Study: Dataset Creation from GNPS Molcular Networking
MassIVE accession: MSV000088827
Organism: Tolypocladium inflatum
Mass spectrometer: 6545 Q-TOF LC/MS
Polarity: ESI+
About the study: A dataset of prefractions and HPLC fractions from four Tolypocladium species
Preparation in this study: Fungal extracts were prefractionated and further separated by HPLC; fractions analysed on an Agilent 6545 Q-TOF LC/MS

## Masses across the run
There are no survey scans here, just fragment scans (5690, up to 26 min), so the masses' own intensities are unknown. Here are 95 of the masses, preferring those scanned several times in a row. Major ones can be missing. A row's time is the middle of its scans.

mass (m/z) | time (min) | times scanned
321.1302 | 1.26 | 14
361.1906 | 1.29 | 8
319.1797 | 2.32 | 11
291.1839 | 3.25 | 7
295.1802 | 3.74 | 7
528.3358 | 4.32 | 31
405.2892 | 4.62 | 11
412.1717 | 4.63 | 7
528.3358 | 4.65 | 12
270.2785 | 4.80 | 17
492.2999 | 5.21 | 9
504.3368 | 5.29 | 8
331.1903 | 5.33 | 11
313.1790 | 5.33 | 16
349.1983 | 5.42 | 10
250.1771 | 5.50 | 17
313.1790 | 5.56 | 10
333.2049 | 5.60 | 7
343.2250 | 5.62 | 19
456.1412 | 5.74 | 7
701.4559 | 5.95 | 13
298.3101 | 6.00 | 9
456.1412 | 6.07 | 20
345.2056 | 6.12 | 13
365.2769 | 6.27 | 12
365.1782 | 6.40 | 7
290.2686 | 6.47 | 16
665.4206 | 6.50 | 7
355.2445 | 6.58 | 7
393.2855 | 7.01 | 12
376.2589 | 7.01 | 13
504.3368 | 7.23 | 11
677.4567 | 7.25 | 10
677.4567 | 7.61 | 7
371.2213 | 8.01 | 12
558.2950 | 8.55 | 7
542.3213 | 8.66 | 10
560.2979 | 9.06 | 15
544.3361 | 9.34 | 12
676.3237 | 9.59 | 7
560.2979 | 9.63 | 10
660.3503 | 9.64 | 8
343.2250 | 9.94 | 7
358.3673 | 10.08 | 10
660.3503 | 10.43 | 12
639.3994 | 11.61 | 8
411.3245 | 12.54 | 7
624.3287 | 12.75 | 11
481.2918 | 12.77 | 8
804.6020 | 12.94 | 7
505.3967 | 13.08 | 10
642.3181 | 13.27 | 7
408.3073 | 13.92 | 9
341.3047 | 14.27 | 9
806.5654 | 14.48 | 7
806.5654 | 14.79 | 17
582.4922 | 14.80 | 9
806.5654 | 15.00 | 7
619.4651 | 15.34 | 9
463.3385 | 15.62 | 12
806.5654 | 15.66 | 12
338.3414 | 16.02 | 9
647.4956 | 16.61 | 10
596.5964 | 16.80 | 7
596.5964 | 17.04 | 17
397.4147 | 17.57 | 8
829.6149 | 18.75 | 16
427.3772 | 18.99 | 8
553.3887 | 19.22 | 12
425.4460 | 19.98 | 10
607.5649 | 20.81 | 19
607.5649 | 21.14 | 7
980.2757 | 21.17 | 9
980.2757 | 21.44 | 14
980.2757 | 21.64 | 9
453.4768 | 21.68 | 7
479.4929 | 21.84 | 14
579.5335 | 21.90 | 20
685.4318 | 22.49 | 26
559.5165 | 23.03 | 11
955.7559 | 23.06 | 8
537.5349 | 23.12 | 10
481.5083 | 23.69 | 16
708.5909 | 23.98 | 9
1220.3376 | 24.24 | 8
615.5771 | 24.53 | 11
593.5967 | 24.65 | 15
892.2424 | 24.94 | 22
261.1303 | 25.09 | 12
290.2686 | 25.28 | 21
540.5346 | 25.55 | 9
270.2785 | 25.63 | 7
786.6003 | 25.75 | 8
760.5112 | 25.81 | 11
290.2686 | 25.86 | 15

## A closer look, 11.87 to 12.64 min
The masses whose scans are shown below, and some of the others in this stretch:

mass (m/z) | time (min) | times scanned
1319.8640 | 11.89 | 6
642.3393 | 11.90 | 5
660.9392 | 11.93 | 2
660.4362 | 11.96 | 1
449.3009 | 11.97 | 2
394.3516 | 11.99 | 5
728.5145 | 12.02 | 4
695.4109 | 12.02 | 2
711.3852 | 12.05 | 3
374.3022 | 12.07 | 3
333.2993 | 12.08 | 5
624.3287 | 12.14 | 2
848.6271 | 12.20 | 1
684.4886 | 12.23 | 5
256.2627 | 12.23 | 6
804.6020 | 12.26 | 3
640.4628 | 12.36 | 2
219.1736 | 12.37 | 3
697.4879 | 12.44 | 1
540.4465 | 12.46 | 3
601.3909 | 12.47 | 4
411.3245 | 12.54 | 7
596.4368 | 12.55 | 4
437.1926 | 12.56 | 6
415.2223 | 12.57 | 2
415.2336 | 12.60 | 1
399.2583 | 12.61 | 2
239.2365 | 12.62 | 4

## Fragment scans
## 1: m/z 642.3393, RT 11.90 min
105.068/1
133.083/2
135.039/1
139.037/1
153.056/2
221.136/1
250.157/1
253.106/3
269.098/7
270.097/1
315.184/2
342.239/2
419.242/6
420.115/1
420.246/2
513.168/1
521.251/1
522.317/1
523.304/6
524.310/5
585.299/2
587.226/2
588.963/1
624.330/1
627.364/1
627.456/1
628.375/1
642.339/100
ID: Formula C32H44FN7O6 ([M+H]+), rings plus double bonds: 14. No structure assigned.
Peak formulas, by exact mass:
- 642.339 = C32H45FN7O6+ precursor
- 624.330 = C32H43FN7O5+ (H2O lost)
- 585.299 = C30H40FN5O6+•
- 524.310 = C28H40N6O4+•
- 522.317 = C25H42N6O6+•
- 315.184 = C14H24FN4O3+
- 269.098 = C17H14FO2+
- 253.106 = C6H14FN6O4+
- 250.157 = C10H21FN3O3+

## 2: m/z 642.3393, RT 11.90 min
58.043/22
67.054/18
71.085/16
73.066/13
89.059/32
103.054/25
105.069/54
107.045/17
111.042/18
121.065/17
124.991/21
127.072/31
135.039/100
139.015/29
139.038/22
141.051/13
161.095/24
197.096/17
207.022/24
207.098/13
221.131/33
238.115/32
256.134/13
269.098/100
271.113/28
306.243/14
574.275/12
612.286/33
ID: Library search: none. Formula: undetermined. By mass alone: 121.065 C8H9O+, 103.054 C8H7+, 89.059 C4H9O2+, 71.085 C5H11+, 67.054 C5H7+. Commonly read as 89.059 (polyethylene glycol unit), though other structures fit.

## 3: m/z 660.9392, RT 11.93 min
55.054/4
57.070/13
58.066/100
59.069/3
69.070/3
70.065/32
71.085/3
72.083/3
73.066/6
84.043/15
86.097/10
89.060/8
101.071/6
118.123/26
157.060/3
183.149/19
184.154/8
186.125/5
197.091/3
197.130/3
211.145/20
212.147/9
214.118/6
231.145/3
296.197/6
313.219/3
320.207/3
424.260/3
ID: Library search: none. Formula: undetermined. By mass alone: 118.123 C6H16NO+, 101.071 C4H9N2O+, 89.060 C4H9O2+, 86.097 C5H12N+, 73.066 C4H9O+, 70.065 C4H8N+, 58.066 C3H8N+, 57.070 C4H9+. Commonly read as 70.065 (proline immonium), though other structures fit.

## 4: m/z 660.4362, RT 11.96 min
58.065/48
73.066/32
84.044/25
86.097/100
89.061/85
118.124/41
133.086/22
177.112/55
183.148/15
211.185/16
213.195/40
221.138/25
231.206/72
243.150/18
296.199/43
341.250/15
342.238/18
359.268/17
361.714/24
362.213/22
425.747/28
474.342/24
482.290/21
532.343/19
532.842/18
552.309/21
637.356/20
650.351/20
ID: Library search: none. Formula: undetermined. By mass alone: 133.086 C6H13O3+, 89.061 C4H9O2+, 86.097 C5H12N+, 84.044 C4H6NO+, 58.065 C3H8N+. Commonly read as 133.086 (polyethylene glycol unit), 89.061 (polyethylene glycol unit), 86.097 (leucine or isoleucine immonium), though other structures fit.

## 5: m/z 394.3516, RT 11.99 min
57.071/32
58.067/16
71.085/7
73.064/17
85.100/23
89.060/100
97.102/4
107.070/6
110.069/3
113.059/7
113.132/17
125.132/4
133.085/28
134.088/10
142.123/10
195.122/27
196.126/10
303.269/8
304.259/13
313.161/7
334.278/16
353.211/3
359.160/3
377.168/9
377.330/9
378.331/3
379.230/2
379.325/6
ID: Tentative composition C21H48NO5+. A better scan would help confirm this. Confidence 0.73.
Chance of each structure for C21H44O5 [M+NH4]+:
- 2-[2-[2-(2-tridecoxyethoxy)ethoxy]ethoxy]ethanol, CCCCCCCCCCCCCOCCOCCOCCOCCO 29%
- something else 71%
Peak formulas, by exact mass:
- 113.132 = C8H17+
- 107.070 = C4H11O3+
- 73.064 = C4H9O+
- 57.071 = C4H9+

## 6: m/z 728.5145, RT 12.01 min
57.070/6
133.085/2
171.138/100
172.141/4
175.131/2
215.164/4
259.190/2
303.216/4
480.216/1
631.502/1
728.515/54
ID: Tentative composition C36H74NO13+. Confidence 0.71.
Chance of each structure for C36H70O13 [M+NH4]+:
- CCCCC(CC)C(=O)OCCOCCOCCOCCOCCOCCOCCOCCOCCOCCOC(=O)C(CC)CCCC 31%
- CCCCCCCC(=O)OCCOCCOCCOCCOCCOCCOCCOCCOCCOCCOC(=O)C(CC)CCCC 4%
- something else 65%
Peak formulas, by exact mass:
- 728.515 = C36H74NO13+ precursor
- 215.164 = C12H23O3+
- 171.138 = C10H19O2+
- 57.070 = C4H9+

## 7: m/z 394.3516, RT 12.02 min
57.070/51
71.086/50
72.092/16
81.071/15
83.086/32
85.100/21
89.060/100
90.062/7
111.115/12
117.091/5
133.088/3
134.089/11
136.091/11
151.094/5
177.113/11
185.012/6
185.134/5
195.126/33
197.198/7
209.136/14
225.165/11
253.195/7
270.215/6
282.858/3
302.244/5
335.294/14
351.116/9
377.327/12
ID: Tentative composition C21H48NO5+. A better scan would help confirm this. Confidence 0.73.
Chance of each structure for C21H44O5 [M+NH4]+:
- 2-[2-[2-(2-tridecoxyethoxy)ethoxy]ethoxy]ethanol, CCCCCCCCCCCCCOCCOCCOCCOCCO 29%
- something else 71%
Peak formulas, by exact mass:
- 377.327 = C21H45O5+ (NH3 lost)
- 117.091 = C6H13O2+
- 83.086 = C6H11+
- 71.086 = C5H11+
- 57.070 = C4H9+

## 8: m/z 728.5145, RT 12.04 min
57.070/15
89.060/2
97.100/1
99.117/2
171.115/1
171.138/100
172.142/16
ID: C36H74NO13+; most likely C36H70O13 as [M+NH4]+. No structure assigned. Confidence 0.96.
Chance of each structure for C36H70O13 [M+NH4]+:
- CCCCCCCC(=O)OCCOCCOCCOCCOCCOCCOCCOCCOCCOCCOC(=O)CCCCCCC 45%
- CCCCCCCC(=O)OCCOCCOCCOCCOCCOCCOCCOCCOCCOCCOC(=O)C(CC)CCCC 15%
- CCCCC(CC)C(=O)OCCOCCOCCOCCOCCOCCOCCOCCOCCOCCOC(=O)C(CC)CCCC 4%
- something else 36%
Peak formulas, by exact mass:
- 171.138 = C10H19O2+
- 57.070 = C4H9+

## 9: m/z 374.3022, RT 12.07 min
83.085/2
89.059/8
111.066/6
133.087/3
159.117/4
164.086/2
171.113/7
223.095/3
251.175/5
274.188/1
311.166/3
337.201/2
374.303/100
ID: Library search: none. Formula: undetermined. By mass alone: 159.117 C12H15+, 111.066 C4H7N4+, 83.085 C6H11+.

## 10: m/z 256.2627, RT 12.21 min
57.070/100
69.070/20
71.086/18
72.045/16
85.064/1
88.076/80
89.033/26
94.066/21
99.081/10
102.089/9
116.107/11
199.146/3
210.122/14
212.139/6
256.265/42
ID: C16H34NO+; most likely C16H33NO as [M+H]+. No structure assigned. Confidence 0.95.
Peak formulas, by exact mass:
- 256.265 = C16H34NO+ precursor
- 116.107 = C6H14NO+ (C10H20 lost)
- 99.081 = C6H11O+ (C10H23N lost)
- 88.076 = C4H10NO+ (C12H24 lost)
- 72.045 = C3H6NO+ (C13H28 lost)
- 71.086 = C5H11+ (C11H23NO lost)
- 69.070 = C5H9+ (C11H25NO lost)
- 57.070 = C4H9+ (C12H25NO lost)

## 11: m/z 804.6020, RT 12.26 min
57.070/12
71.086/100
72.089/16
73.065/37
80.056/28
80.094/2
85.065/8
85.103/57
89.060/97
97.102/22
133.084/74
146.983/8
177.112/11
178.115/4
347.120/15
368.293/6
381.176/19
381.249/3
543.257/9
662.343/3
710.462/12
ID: C40H86NO14+; most likely C40H82O14 as [M+NH4]+. No structure assigned. Confidence 0.90.
Peak formulas, by exact mass:
- 381.176 = C16H29O10+
- 347.120 = C11H23O12+
- 177.112 = C8H17O4+
- 97.102 = C7H13+
- 89.060 = C4H9O2+
- 85.065 = C5H9O+
- 73.065 = C4H9O+
- 71.086 = C5H11+
- 57.070 = C4H9+

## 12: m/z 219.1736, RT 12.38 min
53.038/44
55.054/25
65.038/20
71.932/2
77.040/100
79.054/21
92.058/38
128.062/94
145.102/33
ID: Composition C15H23O+; not identified further. Confidence 0.97.
Chance of each structure for C15H22O [M+H]+:
- pentadeca-8,13-dien-11-yn-2-one, CC=CC#CCC=CCCCCCC(C)=O 10%
- something else 90%
Peak formulas, by exact mass:
- 145.102 = C11H13+ (C4H10O lost)
- 79.054 = C6H7+ (C9H16O lost)
- 77.040 = C6H5+ (C9H18O lost)
- 65.038 = C5H5+ (C10H18O lost)
- 55.054 = C4H7+ (C11H16O lost)
- 53.038 = C4H5+ (C11H18O lost)

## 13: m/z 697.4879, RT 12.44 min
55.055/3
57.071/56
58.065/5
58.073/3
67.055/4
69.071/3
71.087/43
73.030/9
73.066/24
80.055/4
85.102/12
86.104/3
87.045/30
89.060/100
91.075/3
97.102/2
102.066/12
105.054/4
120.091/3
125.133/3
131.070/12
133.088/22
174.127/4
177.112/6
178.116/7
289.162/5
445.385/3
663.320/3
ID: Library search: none. Formula: undetermined. By mass alone: 102.066 C3H8N3O+, 89.060 C4H9O2+, 85.102 C6H13+. Commonly read as 89.060 (polyethylene glycol unit), though other structures fit.

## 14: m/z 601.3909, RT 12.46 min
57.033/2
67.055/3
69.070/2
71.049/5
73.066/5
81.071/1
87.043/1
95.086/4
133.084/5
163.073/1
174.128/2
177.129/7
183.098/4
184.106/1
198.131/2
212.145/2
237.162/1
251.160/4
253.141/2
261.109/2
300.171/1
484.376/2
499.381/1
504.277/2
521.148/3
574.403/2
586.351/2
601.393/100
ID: Tentative composition C30H58NaO10+. Another ion of the same compound would help confirm this.

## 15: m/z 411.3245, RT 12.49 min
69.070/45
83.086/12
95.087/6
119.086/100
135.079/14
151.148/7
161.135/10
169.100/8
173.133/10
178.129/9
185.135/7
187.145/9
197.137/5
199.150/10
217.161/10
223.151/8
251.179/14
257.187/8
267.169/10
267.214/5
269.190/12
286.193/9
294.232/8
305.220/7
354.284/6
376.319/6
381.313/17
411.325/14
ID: Composition C28H43O2+; not identified further. Confidence 0.95.
Chance of each structure for C28H42O2 [M+H]+:
- 3beta-hydroxyergosta-8,14,24(28)-trien-7-one, C=C(CCC(C)C1CC=C2C3=C(CCC21C)C1(C)CCC(O)CC1CC3=O)C(C)C 10%
- 2,6-ditert-butyl-4-(3,5-ditert-butyl-4-hydroxyphenyl)phenol, CC(C)(C)c1cc(-c2cc(C(C)(C)C)c(O)c(C(C)(C)C)c2)cc(C(C)(C)C)c1O 10%
- 2,4-ditert-butyl-6-(3,5-ditert-butyl-2-hydroxyphenyl)phenol, CC(C)(C)c1cc(-c2cc(C(C)(C)C)cc(C(C)(C)C)c2O)c(O)c(C(C)(C)C)c1 3%
- something else 77%
Peak formulas, by exact mass:
- 411.325 = C28H43O2+ precursor
- 269.190 = C19H25O+ (C9H18O lost)
- 251.179 = C19H23+ (C9H20O2 lost)
- 173.133 = C13H17+
- 151.148 = C11H19+
- 119.086 = C9H11+
- 95.087 = C7H11+
- 83.086 = C6H11+
- 69.070 = C5H9+

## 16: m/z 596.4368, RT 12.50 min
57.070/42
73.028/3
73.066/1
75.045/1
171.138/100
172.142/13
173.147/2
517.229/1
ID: C30H62NO10+; most likely C30H58O10 as [M+NH4]+. No structure assigned. Confidence 0.95.
Chance of each structure for C30H58O10 [M+NH4]+:
- CCCCC(CC)C(=O)OCCOCCOCCOCCOCCOCCOCCOC(=O)C(CC)CCCC 31%
- something else 69%
Peak formulas, by exact mass:
- 171.138 = C10H19O2+
- 57.070 = C4H9+

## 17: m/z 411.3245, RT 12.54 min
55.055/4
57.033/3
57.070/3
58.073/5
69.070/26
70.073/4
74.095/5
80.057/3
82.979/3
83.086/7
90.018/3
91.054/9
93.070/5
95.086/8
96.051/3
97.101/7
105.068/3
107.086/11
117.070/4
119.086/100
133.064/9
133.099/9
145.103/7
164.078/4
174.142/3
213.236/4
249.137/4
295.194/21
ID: Composition C28H43O2+; not identified further. Confidence 0.94.
Peak formulas, by exact mass:
- 119.086 = C9H11+
- 117.070 = C9H9+
- 107.086 = C8H11+
- 97.101 = C7H13+
- 95.086 = C7H11+
- 93.070 = C7H9+
- 91.054 = C7H7+
- 83.086 = C6H11+
- 69.070 = C5H9+

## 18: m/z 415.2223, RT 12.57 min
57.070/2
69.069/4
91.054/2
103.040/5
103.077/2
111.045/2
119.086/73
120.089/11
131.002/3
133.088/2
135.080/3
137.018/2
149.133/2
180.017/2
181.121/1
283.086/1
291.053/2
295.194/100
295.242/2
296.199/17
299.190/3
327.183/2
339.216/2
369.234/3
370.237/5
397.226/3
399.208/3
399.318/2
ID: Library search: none. Ranked ion formulas (unconfirmed): C23H31N2O5+ 0.54. If right, neutral C23H30N2O5, [M+H]+. Under C23H31N2O5+: assigned ions: 119.086 C9H11+, 103.040 C4H7O3+.

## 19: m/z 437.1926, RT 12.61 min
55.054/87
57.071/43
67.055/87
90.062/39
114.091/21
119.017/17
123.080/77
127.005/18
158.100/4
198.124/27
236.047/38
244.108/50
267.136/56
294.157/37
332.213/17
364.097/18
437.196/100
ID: Composition C24H30NaO6+; not identified further. Another ion of the same compound would help confirm this. Confidence 0.93.
Peak formulas, by exact mass:
- 437.196 = C24H30NaO6+ precursor
- 332.213 = C22H29NaO+•
- 267.136 = C16H20NaO2+ (C8H10O4 lost)
- 244.108 = C13H17NaO3+•
- 236.047 = C15H8O3+•
- 123.080 = C8H11O+
- 57.071 = C4H9+
- 55.054 = C4H7+

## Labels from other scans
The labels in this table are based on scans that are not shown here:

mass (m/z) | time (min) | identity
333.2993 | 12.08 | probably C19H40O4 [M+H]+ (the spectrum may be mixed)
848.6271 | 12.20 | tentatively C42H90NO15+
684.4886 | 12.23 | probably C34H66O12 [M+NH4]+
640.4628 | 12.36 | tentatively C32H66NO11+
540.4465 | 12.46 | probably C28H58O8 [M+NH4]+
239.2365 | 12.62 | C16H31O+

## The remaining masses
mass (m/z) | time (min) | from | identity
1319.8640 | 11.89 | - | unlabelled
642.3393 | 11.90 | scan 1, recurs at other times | probably C32H44FN7O6 [M+H]+ (perhaps background, or a peak's tail)
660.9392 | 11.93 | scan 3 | unlabelled
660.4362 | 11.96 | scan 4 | unlabelled
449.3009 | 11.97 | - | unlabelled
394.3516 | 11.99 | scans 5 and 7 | tentatively C21H48NO5+
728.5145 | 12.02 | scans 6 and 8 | probably C36H70O13 [M+NH4]+
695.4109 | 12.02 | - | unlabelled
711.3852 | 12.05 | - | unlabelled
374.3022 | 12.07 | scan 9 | unlabelled
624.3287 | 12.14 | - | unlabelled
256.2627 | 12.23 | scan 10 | probably C16H33NO [M+H]+
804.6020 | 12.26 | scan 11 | probably C40H82O14 [M+NH4]+
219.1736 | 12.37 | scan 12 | C15H23O+
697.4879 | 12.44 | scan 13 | unlabelled
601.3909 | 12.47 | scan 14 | tentatively C30H58NaO10+, in a PEG-type series, so probably a contaminant
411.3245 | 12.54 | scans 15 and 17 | C28H43O2+
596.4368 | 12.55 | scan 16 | probably C30H58O10 [M+NH4]+
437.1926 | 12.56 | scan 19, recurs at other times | probably C24H30NaO6+ (perhaps background, or a peak's tail)
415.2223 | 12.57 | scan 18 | unlabelled
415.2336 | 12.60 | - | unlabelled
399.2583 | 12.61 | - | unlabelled